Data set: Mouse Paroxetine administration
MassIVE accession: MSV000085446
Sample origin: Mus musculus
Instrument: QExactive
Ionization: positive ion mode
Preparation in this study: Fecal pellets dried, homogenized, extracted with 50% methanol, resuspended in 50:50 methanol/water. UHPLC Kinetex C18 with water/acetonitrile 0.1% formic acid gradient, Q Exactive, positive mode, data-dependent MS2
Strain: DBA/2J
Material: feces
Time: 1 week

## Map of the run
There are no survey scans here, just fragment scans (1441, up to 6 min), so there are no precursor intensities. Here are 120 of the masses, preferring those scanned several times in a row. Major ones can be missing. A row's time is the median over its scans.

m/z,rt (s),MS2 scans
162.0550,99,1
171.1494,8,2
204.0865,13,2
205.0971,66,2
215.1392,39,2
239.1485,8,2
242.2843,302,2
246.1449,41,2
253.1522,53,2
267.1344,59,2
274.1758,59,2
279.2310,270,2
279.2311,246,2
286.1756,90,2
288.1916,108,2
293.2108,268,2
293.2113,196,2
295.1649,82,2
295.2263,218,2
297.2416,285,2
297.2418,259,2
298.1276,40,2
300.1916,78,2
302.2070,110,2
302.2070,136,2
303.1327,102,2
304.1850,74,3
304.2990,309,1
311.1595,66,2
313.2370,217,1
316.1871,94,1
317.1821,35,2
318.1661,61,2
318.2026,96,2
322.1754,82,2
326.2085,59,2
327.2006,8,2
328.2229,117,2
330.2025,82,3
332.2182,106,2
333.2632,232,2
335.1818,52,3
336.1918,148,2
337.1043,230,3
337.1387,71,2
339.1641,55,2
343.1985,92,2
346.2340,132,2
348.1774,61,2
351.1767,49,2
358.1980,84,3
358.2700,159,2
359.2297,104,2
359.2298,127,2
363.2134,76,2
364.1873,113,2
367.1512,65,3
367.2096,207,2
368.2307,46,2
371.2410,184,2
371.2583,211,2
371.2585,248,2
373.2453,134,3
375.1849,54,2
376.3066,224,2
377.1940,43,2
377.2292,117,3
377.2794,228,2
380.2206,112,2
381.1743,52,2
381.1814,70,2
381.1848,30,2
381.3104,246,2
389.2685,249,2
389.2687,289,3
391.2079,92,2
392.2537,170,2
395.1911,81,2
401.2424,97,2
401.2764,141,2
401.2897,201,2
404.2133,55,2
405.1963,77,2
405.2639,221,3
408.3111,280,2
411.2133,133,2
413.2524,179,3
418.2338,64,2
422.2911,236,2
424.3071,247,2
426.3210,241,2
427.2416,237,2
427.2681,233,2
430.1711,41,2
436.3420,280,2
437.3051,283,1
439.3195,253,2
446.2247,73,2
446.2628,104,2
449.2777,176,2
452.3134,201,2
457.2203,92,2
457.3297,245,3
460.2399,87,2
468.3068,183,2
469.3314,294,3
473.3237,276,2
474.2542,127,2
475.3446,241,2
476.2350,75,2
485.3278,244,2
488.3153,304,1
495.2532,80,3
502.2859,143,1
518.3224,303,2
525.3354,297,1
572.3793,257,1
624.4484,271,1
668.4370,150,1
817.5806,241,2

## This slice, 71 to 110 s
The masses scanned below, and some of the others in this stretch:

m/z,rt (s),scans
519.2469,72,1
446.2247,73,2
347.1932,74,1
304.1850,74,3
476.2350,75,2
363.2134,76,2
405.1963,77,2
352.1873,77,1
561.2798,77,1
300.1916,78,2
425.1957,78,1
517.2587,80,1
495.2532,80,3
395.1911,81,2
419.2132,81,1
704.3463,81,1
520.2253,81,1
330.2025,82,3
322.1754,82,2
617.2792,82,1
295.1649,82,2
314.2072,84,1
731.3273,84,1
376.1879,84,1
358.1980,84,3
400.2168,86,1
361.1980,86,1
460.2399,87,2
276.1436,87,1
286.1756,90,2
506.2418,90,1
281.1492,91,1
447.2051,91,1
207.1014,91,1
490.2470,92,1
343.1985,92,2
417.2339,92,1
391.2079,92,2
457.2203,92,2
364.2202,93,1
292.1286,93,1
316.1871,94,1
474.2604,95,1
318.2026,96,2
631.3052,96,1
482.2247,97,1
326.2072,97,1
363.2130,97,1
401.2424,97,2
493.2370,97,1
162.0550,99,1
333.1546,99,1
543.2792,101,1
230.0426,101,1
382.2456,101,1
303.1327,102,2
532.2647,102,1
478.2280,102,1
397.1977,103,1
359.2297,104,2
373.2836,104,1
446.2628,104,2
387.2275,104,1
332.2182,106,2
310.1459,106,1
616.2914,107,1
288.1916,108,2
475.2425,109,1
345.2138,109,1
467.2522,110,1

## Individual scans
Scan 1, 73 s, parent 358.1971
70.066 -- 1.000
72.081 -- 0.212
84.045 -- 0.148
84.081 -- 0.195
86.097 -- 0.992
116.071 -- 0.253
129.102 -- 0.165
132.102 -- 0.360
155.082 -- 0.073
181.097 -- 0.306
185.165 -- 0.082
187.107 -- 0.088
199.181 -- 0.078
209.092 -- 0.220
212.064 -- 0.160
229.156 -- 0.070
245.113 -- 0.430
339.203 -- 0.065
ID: C16H28N3O6+; most likely C16H27N3O6 as [M+H]+. No structure assigned. Estimated probability 0.96. Likely class: Carboxylic acids and derivatives.
Possible structures for C16H27N3O6 [M+H]+ (probability):
- 0.12 Pro-Glu-Ile, CCC(C)C(NC(=O)C(CCC(=O)O)NC(=O)C1CCCN1)C(=O)O
- 0.03 Glu-Ile-Pro, CCC(C)C(NC(=O)C(N)CCC(=O)O)C(=O)N1CCCC1C(=O)O
- 0.85 other
Assigned peaks:
- 70.066 = C4H8N+
- 72.081 = C4H10N+
- 84.045 = C4H6NO+
- 84.081 = C5H10N+
- 86.097 = C5H12N+
- 116.071 = C5H10NO2+
- 129.102 = C6H13N2O+
- 132.102 = C6H14NO2+
- 155.082 = C7H11N2O2+
- 181.097 = C9H13N2O2+
- 185.165 = C10H21N2O+
- 187.107 = C8H15N2O3+
- 199.181 = C11H23N2O+
- 209.092 = C10H13N2O3+
- 229.156 = C11H21N2O3+
- 245.113 = C10H17N2O5+

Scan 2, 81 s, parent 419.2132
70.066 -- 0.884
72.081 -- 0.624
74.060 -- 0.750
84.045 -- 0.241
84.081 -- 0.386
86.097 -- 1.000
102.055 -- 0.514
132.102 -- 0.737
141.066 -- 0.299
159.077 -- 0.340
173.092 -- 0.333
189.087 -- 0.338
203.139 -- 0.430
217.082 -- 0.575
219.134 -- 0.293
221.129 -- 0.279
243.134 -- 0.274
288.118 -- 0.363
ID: C17H31N4O8+; most likely C17H30N4O8 as [M+H]+. No structure assigned. Estimated probability 0.96.
Assigned peaks:
- 70.066 = C4H8N+
- 72.081 = C4H10N+
- 74.060 = C3H8NO+
- 84.045 = C4H6NO+
- 84.081 = C5H10N+
- 86.097 = C5H12N+
- 102.055 = C4H8NO2+
- 132.102 = C6H14NO2+
- 141.066 = C6H9N2O2+
- 159.077 = C6H11N2O3+
- 173.092 = C7H13N2O3+
- 189.087 = C7H13N2O4+
- 203.139 = C9H19N2O3+
- 217.082 = C8H13N2O5+
- 219.134 = C9H19N2O4+
- 221.129 = C12H17N2O2+
- 243.134 = C11H19N2O4+
- 288.118 = C11H18N3O6+

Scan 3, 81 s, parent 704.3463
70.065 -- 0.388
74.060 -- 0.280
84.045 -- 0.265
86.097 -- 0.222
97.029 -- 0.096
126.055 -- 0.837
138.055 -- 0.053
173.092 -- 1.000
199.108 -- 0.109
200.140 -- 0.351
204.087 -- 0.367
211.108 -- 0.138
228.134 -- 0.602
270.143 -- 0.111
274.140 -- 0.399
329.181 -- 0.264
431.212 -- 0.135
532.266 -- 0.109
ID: C29H50N7O13+; most likely C29H49N7O13 as [M+H]+. No structure assigned. Estimated probability 0.93. Likely class: Carboxylic acids and derivatives.
Assigned peaks:
- 70.065 = C4H8N+
- 74.060 = C3H8NO+
- 84.045 = C4H6NO+
- 86.097 = C5H12N+
- 97.029 = C5H5O2+
- 126.055 = C6H8NO2+
- 138.055 = C7H8NO2+
- 173.092 = C7H13N2O3+
- 199.108 = C9H15N2O3+
- 200.140 = C9H18N3O2+
- 211.108 = C10H15N2O3+
- 228.134 = C10H18N3O3+
- 532.266 = C27H38N3O8+

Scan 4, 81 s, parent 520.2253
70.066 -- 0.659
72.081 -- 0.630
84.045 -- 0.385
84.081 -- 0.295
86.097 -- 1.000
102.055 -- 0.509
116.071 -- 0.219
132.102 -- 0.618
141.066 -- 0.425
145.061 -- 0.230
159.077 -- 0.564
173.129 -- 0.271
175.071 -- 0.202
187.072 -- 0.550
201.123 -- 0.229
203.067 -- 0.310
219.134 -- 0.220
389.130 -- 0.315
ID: C20H34N5O11+; most likely C20H33N5O11 as [M+H]+. No structure assigned. Estimated probability 0.99.
Assigned peaks:
- 70.066 = C4H8N+
- 72.081 = C4H10N+
- 84.045 = C4H6NO+
- 84.081 = C5H10N+
- 86.097 = C5H12N+
- 102.055 = C4H8NO2+
- 116.071 = C5H10NO2+
- 132.102 = C6H14NO2+
- 141.066 = C6H9N2O2+
- 145.061 = C5H9N2O3+
- 159.077 = C6H11N2O3+
- 173.129 = C8H17N2O2+
- 175.071 = C6H11N2O4+
- 187.072 = C7H11N2O4+
- 201.123 = C9H17N2O3+
- 203.067 = C7H11N2O5+
- 219.134 = C9H19N2O4+
- 389.130 = C14H21N4O9+

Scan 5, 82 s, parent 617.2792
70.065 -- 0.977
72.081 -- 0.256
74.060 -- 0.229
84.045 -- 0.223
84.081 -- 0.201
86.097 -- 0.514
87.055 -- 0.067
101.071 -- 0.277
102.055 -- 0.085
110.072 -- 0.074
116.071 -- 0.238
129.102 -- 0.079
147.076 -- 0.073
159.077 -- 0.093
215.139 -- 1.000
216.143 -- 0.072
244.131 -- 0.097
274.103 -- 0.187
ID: C25H41N6O12+; most likely C25H40N6O12 as [M+H]+. No structure assigned. Estimated probability 0.96.
Assigned peaks:
- 70.065 = C4H8N+
- 72.081 = C4H10N+
- 74.060 = C3H8NO+
- 84.045 = C4H6NO+
- 84.081 = C5H10N+
- 86.097 = C5H12N+
- 87.055 = C3H7N2O+
- 101.071 = C4H9N2O+
- 102.055 = C4H8NO2+
- 110.072 = C5H8N3+
- 116.071 = C5H10NO2+
- 129.102 = C6H13N2O+
- 147.076 = C5H11N2O3+
- 159.077 = C6H11N2O3+
- 215.139 = C10H19N2O3+
- 274.103 = C10H16N3O6+

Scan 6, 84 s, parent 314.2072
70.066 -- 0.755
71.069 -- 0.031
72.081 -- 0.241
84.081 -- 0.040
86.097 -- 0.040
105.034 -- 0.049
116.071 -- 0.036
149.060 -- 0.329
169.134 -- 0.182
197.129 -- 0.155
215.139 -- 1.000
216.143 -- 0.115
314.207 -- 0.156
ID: C15H28N3O4+; most likely C15H27N3O4 as [M+H]+. No structure assigned. Estimated probability 1.00.
Possible structures for C15H27N3O4 [M+H]+ (probability):
- 0.19 Val-Val-Pro, CC(C)C(N)C(=O)NC(C(=O)N1CCCC1C(=O)O)C(C)C
- 0.14 Val-Pro-Val, CC(C)C(N)C(=O)N1CCCC1C(=O)NC(C(=O)O)C(C)C
- 0.05 Pro-Val-Val, CC(C)C(NC(=O)C(NC(=O)C1CCCN1)C(C)C)C(=O)O
- 0.62 other
Assigned peaks:
- 70.066 = C4H8N+
- 72.081 = C4H10N+
- 84.081 = C5H10N+
- 105.034 = C7H5O+
- 149.060 = C9H9O2+
- 169.134 = C9H17N2O+
- 197.129 = C10H17N2O2+
- 215.139 = C10H19N2O3+ loss of C5H9NO
- 314.207 = C15H28N3O4+ (precursor)

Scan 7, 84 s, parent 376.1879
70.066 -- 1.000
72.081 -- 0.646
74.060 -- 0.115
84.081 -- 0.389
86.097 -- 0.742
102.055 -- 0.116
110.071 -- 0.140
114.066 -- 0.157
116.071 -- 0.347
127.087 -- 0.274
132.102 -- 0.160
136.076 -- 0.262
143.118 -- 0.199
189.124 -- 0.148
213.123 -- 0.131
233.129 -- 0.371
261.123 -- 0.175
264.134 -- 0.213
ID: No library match. Tentative formulas, best first: C19H26N3O5+ 0.10. Fragments with one fitting formula: 143.118 C7H15N2O+, 136.076 C8H10NO+, 132.102 C6H14NO2+, 127.087 C6H11N2O+, 116.071 C5H10NO2+, 114.066 C4H8N3O+, 110.071 C5H8N3+, 102.055 C4H8NO2+, 86.097 C5H12N+, 84.081 C5H10N+, 74.060 C3H8NO+, 72.081 C4H10N+, 70.066 C4H8N+. Commonly read as 136.076 (tyrosine immonium), 86.097 (leucine or isoleucine immonium), 84.081 (lysine or pipecolate immonium), though other structures fit.

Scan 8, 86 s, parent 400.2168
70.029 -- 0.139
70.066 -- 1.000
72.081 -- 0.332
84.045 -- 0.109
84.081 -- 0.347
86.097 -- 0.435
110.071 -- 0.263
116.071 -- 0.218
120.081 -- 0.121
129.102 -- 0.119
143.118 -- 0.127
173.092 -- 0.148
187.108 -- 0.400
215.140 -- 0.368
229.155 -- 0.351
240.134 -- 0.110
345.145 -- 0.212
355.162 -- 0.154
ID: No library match. Formula: undetermined. Fragments with one fitting formula: 173.092 C7H13N2O3+, 129.102 C6H13N2O+, 116.071 C5H10NO2+, 110.071 C5H8N3+, 86.097 C5H12N+, 84.081 C5H10N+, 84.045 C4H6NO+, 72.081 C4H10N+, 70.066 C4H8N+, 70.029 C3H4NO+. Commonly read as 110.071 (histidine immonium), 86.097 (leucine or isoleucine immonium), 84.081 (lysine or pipecolate immonium), though other structures fit.

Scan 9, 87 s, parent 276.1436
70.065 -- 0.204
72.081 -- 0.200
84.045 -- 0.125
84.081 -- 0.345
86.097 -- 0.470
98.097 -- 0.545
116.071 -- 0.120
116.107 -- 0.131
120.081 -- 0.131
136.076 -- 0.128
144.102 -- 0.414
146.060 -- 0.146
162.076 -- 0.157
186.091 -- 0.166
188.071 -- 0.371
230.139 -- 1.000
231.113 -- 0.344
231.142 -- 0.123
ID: C12H22NO6+; most likely C12H21NO6 as [M+H]+. No structure assigned. Estimated probability 0.80. Likely class: Carboxylic acids and derivatives. A better scan would help confirm this.
Assigned peaks:
- 70.065 = C4H8N+
- 72.081 = C4H10N+
- 84.045 = C4H6NO+
- 84.081 = C5H10N+
- 86.097 = C5H12N+
- 98.097 = C6H12N+
- 116.071 = C5H10NO2+
- 116.107 = C6H14NO+
- 136.076 = C8H10NO+
- 144.102 = C7H14NO2+
- 146.060 = C9H8NO+
- 162.076 = C6H12NO4+
- 186.091 = C12H12NO+
- 188.071 = C11H10NO2+
- 230.139 = C11H20NO4+ loss of CH2O2

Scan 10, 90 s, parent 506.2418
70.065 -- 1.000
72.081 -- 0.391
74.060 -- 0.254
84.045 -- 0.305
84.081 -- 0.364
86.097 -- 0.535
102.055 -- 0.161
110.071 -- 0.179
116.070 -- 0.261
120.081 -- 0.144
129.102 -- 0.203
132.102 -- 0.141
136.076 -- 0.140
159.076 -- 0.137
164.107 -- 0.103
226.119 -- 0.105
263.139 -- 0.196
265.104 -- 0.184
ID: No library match. Formula: undetermined. Fragments with one fitting formula: 164.107 C10H14NO+, 159.076 C6H11N2O3+, 136.076 C8H10NO+, 129.102 C6H13N2O+, 116.070 C5H10NO2+, 110.071 C5H8N3+, 102.055 C4H8NO2+, 86.097 C5H12N+, 84.081 C5H10N+, 84.045 C4H6NO+, 74.060 C3H8NO+, 72.081 C4H10N+, 70.065 C4H8N+. Commonly read as 110.071 (histidine immonium), 86.097 (leucine or isoleucine immonium), 84.081 (lysine or pipecolate immonium), though other structures fit.

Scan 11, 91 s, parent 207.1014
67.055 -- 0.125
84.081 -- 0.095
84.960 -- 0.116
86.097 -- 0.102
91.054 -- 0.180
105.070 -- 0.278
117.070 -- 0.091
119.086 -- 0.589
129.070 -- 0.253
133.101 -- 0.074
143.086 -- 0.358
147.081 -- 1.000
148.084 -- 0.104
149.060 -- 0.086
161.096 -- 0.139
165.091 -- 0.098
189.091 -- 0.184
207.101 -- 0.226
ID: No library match. Formula: undetermined. Precursor loses H2O to 189.091, CH2O2 to 161.096, C2H4O2 to 147.081, CH2O2 + H2O to 143.086. Fragments with one fitting formula: 143.086 C11H11+, 133.101 C10H13+, 129.070 C10H9+, 119.086 C9H11+, 117.070 C9H9+, 105.070 C8H9+, 91.054 C7H7+, 86.097 C5H12N+, 84.081 C5H10N+, 67.055 C5H7+. Commonly read as 91.054 (benzyl or tropylium), though other structures fit.

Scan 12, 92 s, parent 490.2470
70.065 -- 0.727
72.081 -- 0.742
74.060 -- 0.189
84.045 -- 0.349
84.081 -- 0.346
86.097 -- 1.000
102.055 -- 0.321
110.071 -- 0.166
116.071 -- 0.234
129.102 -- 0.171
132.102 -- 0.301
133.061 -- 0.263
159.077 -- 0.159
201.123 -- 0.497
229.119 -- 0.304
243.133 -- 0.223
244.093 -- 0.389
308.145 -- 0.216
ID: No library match. Formula: undetermined. Fragments with one fitting formula: 159.077 C6H11N2O3+, 132.102 C6H14NO2+, 116.071 C5H10NO2+, 110.071 C5H8N3+, 102.055 C4H8NO2+, 86.097 C5H12N+, 84.081 C5H10N+, 84.045 C4H6NO+, 74.060 C3H8NO+, 72.081 C4H10N+, 70.065 C4H8N+. Commonly read as 110.071 (histidine immonium), 86.097 (leucine or isoleucine immonium), 84.081 (lysine or pipecolate immonium), though other structures fit.

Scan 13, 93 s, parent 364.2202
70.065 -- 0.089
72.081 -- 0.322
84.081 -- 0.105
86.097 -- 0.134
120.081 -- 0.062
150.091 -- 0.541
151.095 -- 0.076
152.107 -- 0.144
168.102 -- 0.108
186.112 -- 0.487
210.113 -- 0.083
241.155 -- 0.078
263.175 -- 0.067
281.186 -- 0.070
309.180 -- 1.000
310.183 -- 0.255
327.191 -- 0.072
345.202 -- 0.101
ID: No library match. Formula: undetermined. Fragments with one fitting formula: 152.107 C9H14NO+, 150.091 C9H12NO+, 86.097 C5H12N+, 84.081 C5H10N+, 72.081 C4H10N+, 70.065 C4H8N+.

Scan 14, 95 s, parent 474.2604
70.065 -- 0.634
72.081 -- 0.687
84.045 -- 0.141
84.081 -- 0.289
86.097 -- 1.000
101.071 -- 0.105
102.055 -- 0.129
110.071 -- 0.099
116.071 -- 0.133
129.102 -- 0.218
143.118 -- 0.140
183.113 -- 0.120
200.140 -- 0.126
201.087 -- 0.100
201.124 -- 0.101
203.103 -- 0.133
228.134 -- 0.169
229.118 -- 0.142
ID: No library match. Tentative formulas, best first: C25H36N3O6+ 0.14. Fragments with one fitting formula: 143.118 C7H15N2O+, 129.102 C6H13N2O+, 116.071 C5H10NO2+, 110.071 C5H8N3+, 102.055 C4H8NO2+, 101.071 C4H9N2O+, 86.097 C5H12N+, 84.081 C5H10N+, 84.045 C4H6NO+, 72.081 C4H10N+, 70.065 C4H8N+. Commonly read as 86.097 (leucine or isoleucine immonium), 84.081 (lysine or pipecolate immonium), 70.065 (proline immonium), though other structures fit.

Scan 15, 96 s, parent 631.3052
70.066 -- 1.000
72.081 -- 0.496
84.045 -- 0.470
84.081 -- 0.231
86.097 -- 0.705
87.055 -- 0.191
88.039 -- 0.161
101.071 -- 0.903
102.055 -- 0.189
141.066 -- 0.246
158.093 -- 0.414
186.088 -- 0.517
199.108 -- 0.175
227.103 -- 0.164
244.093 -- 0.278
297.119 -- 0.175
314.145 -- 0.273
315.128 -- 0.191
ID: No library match. Formula: undetermined. Fragments with one fitting formula: 141.066 C6H9N2O2+, 102.055 C4H8NO2+, 101.071 C4H9N2O+, 88.039 C3H6NO2+, 87.055 C3H7N2O+, 86.097 C5H12N+, 84.081 C5H10N+, 84.045 C4H6NO+, 72.081 C4H10N+, 70.066 C4H8N+. Commonly read as 86.097 (leucine or isoleucine immonium), 84.081 (lysine or pipecolate immonium), 84.045 (glutamate or glutamine fragment), though other structures fit.

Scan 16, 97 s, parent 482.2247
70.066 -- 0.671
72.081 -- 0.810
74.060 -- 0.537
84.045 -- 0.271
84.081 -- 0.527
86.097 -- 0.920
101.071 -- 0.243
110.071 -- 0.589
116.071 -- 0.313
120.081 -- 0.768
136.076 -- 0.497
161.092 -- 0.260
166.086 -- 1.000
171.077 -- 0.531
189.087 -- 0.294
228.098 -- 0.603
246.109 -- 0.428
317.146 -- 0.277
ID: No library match. Tentative formulas, best first: C21H32N5O8+ 0.10. Fragments with one fitting formula: 171.077 C7H11N2O3+, 161.092 C6H13N2O3+, 136.076 C8H10NO+, 116.071 C5H10NO2+, 110.071 C5H8N3+, 101.071 C4H9N2O+, 86.097 C5H12N+, 84.081 C5H10N+, 84.045 C4H6NO+, 74.060 C3H8NO+, 72.081 C4H10N+, 70.066 C4H8N+. Commonly read as 136.076 (tyrosine immonium), 110.071 (histidine immonium), 86.097 (leucine or isoleucine immonium), though other structures fit.

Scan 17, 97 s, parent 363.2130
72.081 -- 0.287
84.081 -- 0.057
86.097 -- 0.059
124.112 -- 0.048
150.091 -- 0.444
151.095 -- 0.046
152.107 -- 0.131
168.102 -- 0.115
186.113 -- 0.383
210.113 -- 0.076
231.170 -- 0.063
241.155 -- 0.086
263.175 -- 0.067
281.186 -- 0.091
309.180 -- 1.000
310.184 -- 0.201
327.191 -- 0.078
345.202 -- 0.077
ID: C16H31N2O7+; most likely C16H30N2O7 as [M+H]+. No structure assigned. Estimated probability 0.74.
Assigned peaks:
- 72.081 = C4H10N+
- 84.081 = C5H10N+
- 86.097 = C5H12N+
- 124.112 = C8H14N+
- 150.091 = C9H12NO+
- 152.107 = C9H14NO+
- 168.102 = C9H14NO2+
- 186.113 = C9H16NO3+
- 231.170 = C11H23N2O3+
- 241.155 = C12H21N2O3+
- 263.175 = C15H23N2O2+
- 281.186 = C15H25N2O3+
- 309.180 = C16H25N2O4+ loss of 3 H2O
- 327.191 = C16H27N2O5+ loss of 2 H2O
- 345.202 = C16H29N2O6+ loss of H2O

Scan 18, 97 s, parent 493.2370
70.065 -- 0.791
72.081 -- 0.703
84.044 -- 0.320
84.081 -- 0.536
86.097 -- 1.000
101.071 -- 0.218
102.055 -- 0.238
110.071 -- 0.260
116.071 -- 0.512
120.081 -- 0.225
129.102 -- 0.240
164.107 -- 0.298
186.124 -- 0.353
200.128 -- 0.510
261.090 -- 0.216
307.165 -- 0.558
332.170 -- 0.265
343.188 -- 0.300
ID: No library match. Formula: undetermined. Fragments with one fitting formula: 164.107 C10H14NO+, 116.071 C5H10NO2+, 110.071 C5H8N3+, 102.055 C4H8NO2+, 101.071 C4H9N2O+, 86.097 C5H12N+, 84.081 C5H10N+, 84.044 C4H6NO+, 72.081 C4H10N+, 70.065 C4H8N+. Commonly read as 110.071 (histidine immonium), 86.097 (leucine or isoleucine immonium), 84.081 (lysine or pipecolate immonium), though other structures fit.

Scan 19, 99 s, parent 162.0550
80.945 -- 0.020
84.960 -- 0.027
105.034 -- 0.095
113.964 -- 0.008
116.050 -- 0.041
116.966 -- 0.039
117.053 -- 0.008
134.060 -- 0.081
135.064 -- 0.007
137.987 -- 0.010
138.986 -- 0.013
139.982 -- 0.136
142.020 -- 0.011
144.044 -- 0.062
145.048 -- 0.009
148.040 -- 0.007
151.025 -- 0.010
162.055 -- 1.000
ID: C9H8NO2+; most likely C9H7NO2 as [M+H]+. No structure assigned. Estimated probability 0.83.
Possible structures for C9H7NO2 [M+H]+ (probability):
- 0.13 2,4-Quinolinediol, Oc1cc(O)c2ccccc2n1
- 0.04 2,3-dihydroisoquinoline-1,4-dione, O=C1CNC(=O)c2ccccc21
- 0.03 quinoline-2,6-diol, Oc1ccc2nc(O)ccc2c1
- 0.03 1,2-dihydroisoquinoline-3,4-dione, O=C1NCc2ccccc2C1=O
- 0.77 other
Assigned peaks:
- 105.034 = C7H5O+ loss of C2H3NO
- 116.050 = C8H6N+ loss of CH2O2
- 134.060 = C8H8NO+ loss of CO
- 144.044 = C9H6NO+ loss of H2O
- 148.040 = C8H6NO2+ loss of CH2
- 162.055 = C9H8NO2+ (precursor)

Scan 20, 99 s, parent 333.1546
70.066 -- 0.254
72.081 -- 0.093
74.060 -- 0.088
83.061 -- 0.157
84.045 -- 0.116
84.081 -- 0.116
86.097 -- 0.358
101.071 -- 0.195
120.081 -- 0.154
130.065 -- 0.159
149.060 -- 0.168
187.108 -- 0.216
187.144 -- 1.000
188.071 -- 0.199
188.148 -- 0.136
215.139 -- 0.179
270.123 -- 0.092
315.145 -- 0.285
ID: The ion is C16H21N4O4+. Estimated probability 1.00. Likely class: Carboxylic acids and derivatives.
Assigned peaks:
- 70.066 = C4H8N+
- 72.081 = C4H10N+
- 74.060 = C3H8NO+
- 83.061 = C4H7N2+
- 84.045 = C4H6NO+
- 84.081 = C5H10N+
- 86.097 = C5H12N+
- 101.071 = C4H9N2O+
- 130.065 = C9H8N+
- 149.060 = C9H9O2+
- 187.108 = C8H15N2O3+
- 188.071 = C11H10NO2+
- 270.123 = C15H16N3O2+ loss of CH5NO2
- 315.145 = C16H19N4O3+ loss of H2O

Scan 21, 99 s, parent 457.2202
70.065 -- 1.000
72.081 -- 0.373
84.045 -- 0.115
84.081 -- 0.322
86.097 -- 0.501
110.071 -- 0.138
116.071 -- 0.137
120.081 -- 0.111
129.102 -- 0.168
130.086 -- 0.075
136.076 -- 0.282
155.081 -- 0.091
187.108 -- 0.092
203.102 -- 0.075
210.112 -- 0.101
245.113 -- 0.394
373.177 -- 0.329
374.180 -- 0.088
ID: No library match. Formula: undetermined. Fragments with one fitting formula: 136.076 C8H10NO+, 130.086 C6H12NO2+, 129.102 C6H13N2O+, 116.071 C5H10NO2+, 110.071 C5H8N3+, 86.097 C5H12N+, 84.081 C5H10N+, 84.045 C4H6NO+, 72.081 C4H10N+, 70.065 C4H8N+. Commonly read as 136.076 (tyrosine immonium), 86.097 (leucine or isoleucine immonium), 84.081 (lysine or pipecolate immonium), though other structures fit.

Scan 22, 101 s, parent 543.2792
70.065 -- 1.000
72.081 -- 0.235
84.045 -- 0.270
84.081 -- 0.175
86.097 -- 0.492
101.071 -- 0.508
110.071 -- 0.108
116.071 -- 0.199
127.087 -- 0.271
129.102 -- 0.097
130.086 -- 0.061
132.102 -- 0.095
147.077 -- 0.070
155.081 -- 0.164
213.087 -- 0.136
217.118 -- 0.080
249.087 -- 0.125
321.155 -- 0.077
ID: Tentative composition C23H39N6O9+. A better scan would help confirm this. Estimated probability 0.71.
Assigned peaks:
- 70.065 = C4H8N+
- 72.081 = C4H10N+
- 84.045 = C4H6NO+
- 84.081 = C5H10N+
- 86.097 = C5H12N+
- 101.071 = C4H9N2O+
- 110.071 = C5H8N3+
- 116.071 = C5H10NO2+
- 127.087 = C6H11N2O+
- 129.102 = C6H13N2O+
- 130.086 = C6H12NO2+
- 132.102 = C6H14NO2+
- 147.077 = C5H11N2O3+
- 155.081 = C7H11N2O2+
- 213.087 = C9H13N2O4+
- 217.118 = C9H17N2O4+
- 249.087 = C12H13N2O4+

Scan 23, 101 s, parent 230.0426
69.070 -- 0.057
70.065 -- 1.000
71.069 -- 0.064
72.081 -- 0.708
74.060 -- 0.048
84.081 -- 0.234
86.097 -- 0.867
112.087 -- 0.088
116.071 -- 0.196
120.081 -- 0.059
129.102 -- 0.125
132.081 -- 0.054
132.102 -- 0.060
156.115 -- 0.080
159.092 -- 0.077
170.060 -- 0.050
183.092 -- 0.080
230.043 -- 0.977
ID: Tentative composition C10H9NNaO4+. This ion alone may not settle the call.

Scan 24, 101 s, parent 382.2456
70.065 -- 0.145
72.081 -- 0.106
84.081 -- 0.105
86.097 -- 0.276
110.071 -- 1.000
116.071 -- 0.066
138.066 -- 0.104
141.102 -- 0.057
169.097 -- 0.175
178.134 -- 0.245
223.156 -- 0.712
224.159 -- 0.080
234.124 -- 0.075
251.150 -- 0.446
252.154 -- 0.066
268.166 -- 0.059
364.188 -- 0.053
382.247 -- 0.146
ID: Tentatively CCC(C)C(NC(=O)C(Cc1cnc[nH]1)NC(=O)C(N)CC(C)C)C(=O)O or a related isomer (C18H31N5O4, [M+H]+). Estimated probability 0.52. Likely class: Polypeptides.
Assigned peaks:
- 70.065 = C4H8N+
- 72.081 = C4H10N+
- 84.081 = C5H10N+
- 86.097 = C5H12N+
- 110.071 = C5H8N3+
- 116.071 = C5H10NO2+
- 138.066 = C6H8N3O+
- 141.102 = C7H13N2O+
- 169.097 = C8H13N2O2+
- 178.134 = C10H16N3+
- 223.156 = C11H19N4O+
- 234.124 = C12H16N3O2+
- 251.150 = C12H19N4O2+
- 268.166 = C13H22N3O3+
- 382.247 = C18H32N5O4+ (precursor)

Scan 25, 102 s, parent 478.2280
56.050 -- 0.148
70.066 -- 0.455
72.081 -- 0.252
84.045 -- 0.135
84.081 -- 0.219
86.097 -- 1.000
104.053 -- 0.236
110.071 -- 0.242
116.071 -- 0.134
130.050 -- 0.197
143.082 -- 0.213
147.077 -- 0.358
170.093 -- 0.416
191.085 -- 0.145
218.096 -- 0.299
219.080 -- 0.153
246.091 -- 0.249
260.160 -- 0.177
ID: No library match. Formula: undetermined. Fragments with one fitting formula: 147.077 C5H11N2O3+, 143.082 C6H11N2O2+, 130.050 C5H8NO3+, 116.071 C5H10NO2+, 86.097 C5H12N+, 84.081 C5H10N+, 84.045 C4H6NO+, 72.081 C4H10N+, 70.066 C4H8N+, 56.050 C3H6N+. Commonly read as 86.097 (leucine or isoleucine immonium), 84.081 (lysine or pipecolate immonium), 70.066 (proline immonium), though other structures fit.

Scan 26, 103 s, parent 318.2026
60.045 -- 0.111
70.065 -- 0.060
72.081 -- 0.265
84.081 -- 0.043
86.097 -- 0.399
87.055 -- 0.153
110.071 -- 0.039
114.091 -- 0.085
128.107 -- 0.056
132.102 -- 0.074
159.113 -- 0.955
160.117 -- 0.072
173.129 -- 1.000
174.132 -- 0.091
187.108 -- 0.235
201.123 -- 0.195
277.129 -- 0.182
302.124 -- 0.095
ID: C14H28N3O5+; most likely C14H27N3O5 as [M+H]+. No structure assigned. Estimated probability 0.98. Likely class: Carboxylic acids and derivatives.
Possible structures for C14H27N3O5 [M+H]+ (probability):
- 0.20 Ser-Val-Ile, CCC(C)C(NC(=O)C(NC(=O)C(N)CO)C(C)C)C(=O)O
- 0.15 Ser-Val-Leu, CC(C)CC(NC(=O)C(NC(=O)C(N)CO)C(C)C)C(=O)O
- 0.07 Ser-Leu-Val, CC(C)CC(NC(=O)C(N)CO)C(=O)NC(C(=O)O)C(C)C
- 0.58 other
Assigned peaks:
- 60.045 = C2H6NO+
- 70.065 = C4H8N+
- 72.081 = C4H10N+
- 84.081 = C5H10N+
- 86.097 = C5H12N+
- 87.055 = C3H7N2O+
- 114.091 = C6H12NO+
- 128.107 = C7H14NO+
- 132.102 = C6H14NO2+
- 159.113 = C7H15N2O2+
- 173.129 = C8H17N2O2+
- 187.108 = C8H15N2O3+
- 201.123 = C9H17N2O3+

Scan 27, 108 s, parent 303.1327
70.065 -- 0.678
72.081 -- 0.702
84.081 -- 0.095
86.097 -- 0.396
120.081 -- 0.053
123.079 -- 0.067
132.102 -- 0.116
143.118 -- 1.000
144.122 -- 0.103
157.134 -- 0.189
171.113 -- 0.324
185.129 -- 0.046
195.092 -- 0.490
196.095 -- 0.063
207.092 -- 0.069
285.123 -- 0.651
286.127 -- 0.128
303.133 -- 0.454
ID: The ion is C16H19N2O4+. Estimated probability 0.96.
Assigned peaks:
- 70.065 = C4H8N+
- 72.081 = C4H10N+
- 84.081 = C5H10N+
- 86.097 = C5H12N+
- 132.102 = C6H14NO2+
- 171.113 = C8H15N2O2+
- 195.092 = C13H11N2+
- 207.092 = C14H11N2+
- 285.123 = C16H17N2O3+ loss of H2O
- 303.133 = C16H19N2O4+ (precursor)

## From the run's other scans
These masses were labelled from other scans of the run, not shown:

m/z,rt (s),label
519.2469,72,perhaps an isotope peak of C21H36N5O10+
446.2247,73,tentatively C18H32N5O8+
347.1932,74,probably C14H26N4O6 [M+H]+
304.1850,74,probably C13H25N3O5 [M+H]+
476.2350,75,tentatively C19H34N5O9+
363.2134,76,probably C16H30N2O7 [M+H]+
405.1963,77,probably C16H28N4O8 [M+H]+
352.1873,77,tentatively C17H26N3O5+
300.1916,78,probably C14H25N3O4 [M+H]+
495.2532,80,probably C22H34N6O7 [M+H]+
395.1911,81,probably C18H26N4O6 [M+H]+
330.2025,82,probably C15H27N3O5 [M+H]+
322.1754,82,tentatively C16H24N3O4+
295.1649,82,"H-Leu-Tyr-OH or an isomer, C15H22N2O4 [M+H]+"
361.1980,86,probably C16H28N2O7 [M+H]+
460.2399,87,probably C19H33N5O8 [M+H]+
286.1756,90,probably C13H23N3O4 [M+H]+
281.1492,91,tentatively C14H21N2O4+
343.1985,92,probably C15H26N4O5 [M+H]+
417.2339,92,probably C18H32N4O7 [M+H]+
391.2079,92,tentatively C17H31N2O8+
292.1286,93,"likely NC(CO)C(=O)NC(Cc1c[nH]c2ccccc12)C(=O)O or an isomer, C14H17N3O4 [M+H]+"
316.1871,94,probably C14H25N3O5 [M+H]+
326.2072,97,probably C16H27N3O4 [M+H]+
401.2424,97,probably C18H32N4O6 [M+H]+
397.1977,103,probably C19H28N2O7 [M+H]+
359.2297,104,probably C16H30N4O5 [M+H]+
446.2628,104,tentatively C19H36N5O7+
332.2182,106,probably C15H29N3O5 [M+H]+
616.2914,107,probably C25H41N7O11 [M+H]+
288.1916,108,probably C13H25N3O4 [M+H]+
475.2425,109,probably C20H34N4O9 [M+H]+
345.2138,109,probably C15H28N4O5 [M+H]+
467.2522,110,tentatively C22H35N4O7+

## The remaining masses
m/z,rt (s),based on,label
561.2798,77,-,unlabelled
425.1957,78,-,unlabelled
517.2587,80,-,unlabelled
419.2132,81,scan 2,probably C17H30N4O8 [M+H]+
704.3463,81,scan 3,probably C29H49N7O13 [M+H]+
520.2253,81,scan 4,probably C20H33N5O11 [M+H]+
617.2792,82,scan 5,probably C25H40N6O12 [M+H]+
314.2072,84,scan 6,probably C15H27N3O4 [M+H]+
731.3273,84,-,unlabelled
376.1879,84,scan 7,unlabelled
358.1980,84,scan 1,probably C16H27N3O6 [M+H]+
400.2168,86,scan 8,unlabelled
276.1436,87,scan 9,probably C12H21NO6 [M+H]+
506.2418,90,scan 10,unlabelled
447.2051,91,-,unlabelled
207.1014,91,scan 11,unlabelled
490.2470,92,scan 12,unlabelled
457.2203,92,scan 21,unlabelled
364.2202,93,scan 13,unlabelled
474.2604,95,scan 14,unlabelled
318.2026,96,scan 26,probably C14H27N3O5 [M+H]+
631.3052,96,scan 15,unlabelled
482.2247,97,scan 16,unlabelled
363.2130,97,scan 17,probably C16H30N2O7 [M+H]+
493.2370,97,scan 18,unlabelled
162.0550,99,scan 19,probably C9H7NO2 [M+H]+
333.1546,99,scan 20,C16H21N4O4+
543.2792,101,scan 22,tentatively C23H39N6O9+
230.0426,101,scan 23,tentatively C10H9NNaO4+
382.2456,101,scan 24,"tentatively CCC(C)C(NC(=O)C(Cc1cnc[nH]1)NC(=O)C(N)CC(C)C)C(=O)O or an isomer, C18H31N5O4 [M+H]+"
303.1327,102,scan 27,C16H19N2O4+
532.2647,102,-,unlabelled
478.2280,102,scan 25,unlabelled
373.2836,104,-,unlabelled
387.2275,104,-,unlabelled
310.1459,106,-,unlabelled